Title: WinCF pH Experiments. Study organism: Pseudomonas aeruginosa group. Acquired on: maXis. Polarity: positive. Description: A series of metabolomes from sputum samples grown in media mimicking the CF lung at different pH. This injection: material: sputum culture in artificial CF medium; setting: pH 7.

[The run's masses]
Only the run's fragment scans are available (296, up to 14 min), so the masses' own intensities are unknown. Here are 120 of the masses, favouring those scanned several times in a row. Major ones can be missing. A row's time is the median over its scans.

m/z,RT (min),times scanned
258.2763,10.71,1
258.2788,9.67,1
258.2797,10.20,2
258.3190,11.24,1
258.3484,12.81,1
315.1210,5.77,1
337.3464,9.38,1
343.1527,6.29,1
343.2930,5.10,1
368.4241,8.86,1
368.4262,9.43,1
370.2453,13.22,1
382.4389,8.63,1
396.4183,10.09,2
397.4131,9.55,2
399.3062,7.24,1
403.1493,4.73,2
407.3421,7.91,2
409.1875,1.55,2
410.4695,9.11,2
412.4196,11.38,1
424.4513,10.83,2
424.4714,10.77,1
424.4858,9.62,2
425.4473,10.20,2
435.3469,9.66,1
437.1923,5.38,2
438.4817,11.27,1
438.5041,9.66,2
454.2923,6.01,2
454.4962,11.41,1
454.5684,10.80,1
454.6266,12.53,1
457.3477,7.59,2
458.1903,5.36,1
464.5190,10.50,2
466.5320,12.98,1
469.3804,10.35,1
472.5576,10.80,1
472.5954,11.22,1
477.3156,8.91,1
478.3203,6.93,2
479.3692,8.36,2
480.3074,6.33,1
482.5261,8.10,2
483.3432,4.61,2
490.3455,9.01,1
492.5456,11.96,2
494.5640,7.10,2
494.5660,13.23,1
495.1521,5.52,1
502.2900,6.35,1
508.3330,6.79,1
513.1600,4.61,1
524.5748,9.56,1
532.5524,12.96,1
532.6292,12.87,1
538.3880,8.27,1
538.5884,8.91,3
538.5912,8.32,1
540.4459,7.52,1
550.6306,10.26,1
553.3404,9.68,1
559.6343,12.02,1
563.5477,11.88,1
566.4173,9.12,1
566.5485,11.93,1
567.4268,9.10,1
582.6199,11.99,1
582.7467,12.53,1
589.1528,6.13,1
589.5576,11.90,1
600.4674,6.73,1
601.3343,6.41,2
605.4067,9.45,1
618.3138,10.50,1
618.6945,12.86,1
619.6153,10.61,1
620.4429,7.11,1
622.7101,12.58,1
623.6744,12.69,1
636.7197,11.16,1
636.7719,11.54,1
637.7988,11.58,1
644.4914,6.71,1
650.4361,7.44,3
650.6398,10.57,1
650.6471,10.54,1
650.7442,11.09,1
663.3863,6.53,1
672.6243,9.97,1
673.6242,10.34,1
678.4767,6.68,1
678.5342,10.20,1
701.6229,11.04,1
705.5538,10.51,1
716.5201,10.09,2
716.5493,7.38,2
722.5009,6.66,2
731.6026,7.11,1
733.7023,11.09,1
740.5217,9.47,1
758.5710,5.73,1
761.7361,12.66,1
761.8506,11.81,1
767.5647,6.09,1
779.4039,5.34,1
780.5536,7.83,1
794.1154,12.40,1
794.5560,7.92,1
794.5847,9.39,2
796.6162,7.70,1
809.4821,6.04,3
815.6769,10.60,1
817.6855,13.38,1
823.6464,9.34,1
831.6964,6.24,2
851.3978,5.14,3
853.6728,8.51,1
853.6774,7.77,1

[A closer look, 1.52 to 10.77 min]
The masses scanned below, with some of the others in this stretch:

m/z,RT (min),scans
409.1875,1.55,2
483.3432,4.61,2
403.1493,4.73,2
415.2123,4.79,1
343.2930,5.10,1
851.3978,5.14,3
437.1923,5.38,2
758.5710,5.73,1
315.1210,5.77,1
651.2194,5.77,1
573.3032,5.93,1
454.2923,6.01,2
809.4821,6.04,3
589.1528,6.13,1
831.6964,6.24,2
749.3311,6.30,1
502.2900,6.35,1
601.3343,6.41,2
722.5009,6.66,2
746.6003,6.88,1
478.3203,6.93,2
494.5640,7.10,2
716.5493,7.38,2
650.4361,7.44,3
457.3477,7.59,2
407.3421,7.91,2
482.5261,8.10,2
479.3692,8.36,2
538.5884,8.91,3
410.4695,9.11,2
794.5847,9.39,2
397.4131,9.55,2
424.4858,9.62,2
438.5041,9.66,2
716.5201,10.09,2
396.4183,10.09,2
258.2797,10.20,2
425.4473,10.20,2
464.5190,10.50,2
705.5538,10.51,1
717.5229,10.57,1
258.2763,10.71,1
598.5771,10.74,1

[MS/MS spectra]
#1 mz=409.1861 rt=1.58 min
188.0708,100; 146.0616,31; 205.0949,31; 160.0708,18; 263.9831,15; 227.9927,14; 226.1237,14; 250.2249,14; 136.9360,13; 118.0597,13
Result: Tentative composition C22H25N4O4+. Estimated probability 0.58.
Annotated peaks:
m/z 160.0708 C5H10N3O3+
m/z 188.0708 C11H10NO2+
m/z 226.1237 C15H16NO+

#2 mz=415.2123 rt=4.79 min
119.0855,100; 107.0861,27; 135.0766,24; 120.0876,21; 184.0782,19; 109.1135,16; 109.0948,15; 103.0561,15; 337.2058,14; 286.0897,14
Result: The ion is C24H31O6+. A better scan would help confirm this. Much of the strong signal is not assigned to this ion.

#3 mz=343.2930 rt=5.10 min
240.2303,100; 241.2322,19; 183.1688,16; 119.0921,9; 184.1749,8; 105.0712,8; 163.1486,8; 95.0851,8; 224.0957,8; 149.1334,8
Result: The ion is C19H39N2O3+. A better scan would help confirm this. Estimated probability 0.96.
Annotated peaks:
m/z 95.0851 C7H11+
m/z 163.1486 C12H19+
m/z 240.2303 C15H30NO+

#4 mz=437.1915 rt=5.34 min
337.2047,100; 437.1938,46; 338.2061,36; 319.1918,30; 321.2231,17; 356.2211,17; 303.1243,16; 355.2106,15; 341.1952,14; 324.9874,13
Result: Tentative composition C24H30NaO6+. A better scan would help confirm this.

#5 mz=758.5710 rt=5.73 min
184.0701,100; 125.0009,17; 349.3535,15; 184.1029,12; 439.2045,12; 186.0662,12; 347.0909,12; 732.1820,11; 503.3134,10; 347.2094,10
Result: Tentative composition C42H81NO8P+.

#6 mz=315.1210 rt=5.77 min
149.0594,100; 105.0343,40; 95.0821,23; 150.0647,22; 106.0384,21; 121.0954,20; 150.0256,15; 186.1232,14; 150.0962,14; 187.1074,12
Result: Tentative composition C16H20NaO5+.

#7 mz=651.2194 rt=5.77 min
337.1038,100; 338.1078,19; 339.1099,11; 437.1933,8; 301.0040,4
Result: Tentative composition C36H36NaO10+. Estimated probability 0.54.
Annotated peaks:
m/z 337.1038 C18H18NaO5+

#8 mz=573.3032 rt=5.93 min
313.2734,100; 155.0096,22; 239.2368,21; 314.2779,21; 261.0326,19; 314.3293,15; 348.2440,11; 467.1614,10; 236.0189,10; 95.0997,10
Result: Probably LPI 16:0, C25H49O12P, as [M+H]+. Estimated probability 0.74.
Annotated peaks:
m/z 155.0096 C3H8O5P+
m/z 239.2368 C16H31O+
m/z 313.2734 C19H37O3+

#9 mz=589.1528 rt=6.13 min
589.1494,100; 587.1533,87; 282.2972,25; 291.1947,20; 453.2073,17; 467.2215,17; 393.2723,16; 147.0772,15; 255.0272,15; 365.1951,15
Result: Tentative composition C26H30NaO14+. Much of the strong signal is not assigned to this ion.

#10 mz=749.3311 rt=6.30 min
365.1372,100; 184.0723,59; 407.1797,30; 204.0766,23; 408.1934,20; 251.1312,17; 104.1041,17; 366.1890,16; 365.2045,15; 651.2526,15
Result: No annotation.

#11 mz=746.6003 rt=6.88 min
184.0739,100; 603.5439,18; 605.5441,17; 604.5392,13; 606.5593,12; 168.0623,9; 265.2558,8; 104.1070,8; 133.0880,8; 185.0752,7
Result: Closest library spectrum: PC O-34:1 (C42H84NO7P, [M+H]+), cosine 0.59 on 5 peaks; too weak to name it. By mass alone: 104.1070 C5H14NO+.

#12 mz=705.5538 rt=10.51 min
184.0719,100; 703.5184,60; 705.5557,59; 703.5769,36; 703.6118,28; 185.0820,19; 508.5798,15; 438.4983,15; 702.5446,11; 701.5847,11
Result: Tentative composition C38H78N2O7P+.

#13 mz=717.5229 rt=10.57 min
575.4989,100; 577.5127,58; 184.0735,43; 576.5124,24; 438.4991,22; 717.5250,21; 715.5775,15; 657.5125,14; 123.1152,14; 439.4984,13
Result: No confident match or formula.

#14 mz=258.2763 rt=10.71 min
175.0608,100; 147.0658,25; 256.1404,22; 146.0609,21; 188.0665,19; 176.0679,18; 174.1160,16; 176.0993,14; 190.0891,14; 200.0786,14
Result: Not annotated.

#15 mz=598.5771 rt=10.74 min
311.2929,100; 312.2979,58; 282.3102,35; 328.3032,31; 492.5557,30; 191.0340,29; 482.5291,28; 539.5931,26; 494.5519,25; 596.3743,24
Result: Tentative composition C37H76NO4+. Much of the strong signal is not assigned to this ion.

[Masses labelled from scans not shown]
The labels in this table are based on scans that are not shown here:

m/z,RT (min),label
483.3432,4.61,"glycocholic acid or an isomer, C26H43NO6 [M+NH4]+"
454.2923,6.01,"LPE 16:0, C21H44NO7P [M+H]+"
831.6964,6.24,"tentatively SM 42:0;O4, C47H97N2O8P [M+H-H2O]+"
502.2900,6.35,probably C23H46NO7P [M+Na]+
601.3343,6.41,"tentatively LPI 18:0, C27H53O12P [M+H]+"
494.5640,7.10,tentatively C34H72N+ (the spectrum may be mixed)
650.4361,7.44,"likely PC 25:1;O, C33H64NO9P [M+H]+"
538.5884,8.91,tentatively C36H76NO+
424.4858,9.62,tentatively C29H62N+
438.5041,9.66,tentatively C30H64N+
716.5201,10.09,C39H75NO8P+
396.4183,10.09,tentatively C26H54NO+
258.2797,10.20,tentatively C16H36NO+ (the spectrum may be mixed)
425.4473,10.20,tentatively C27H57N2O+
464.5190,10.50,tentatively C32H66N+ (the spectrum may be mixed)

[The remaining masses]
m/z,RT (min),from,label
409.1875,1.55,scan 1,tentatively C22H25N4O4+
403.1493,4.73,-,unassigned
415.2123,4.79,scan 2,probably C24H31O6+ (the spectrum may be mixed)
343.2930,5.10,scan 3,probably C19H39N2O3+
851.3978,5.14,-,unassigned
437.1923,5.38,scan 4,tentatively C24H30NaO6+
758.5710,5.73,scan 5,tentatively C42H81NO8P+
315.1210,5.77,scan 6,tentatively C16H20NaO5+
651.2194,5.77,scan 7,tentatively C36H36NaO10+
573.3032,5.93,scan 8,"likely LPI 16:0, C25H49O12P [M+H]+"
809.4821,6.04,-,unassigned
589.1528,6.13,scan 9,tentatively C26H30NaO14+ (the spectrum may be mixed)
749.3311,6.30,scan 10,unassigned
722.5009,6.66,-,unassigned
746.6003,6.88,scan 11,unassigned
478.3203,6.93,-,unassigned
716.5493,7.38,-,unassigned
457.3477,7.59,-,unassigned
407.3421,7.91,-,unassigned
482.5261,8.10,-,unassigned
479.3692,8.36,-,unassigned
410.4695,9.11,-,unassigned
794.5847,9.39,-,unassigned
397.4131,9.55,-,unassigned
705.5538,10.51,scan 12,tentatively C38H78N2O7P+
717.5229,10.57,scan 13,unassigned
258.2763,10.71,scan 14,unassigned
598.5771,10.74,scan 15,tentatively C37H76NO4+ (the spectrum may be mixed)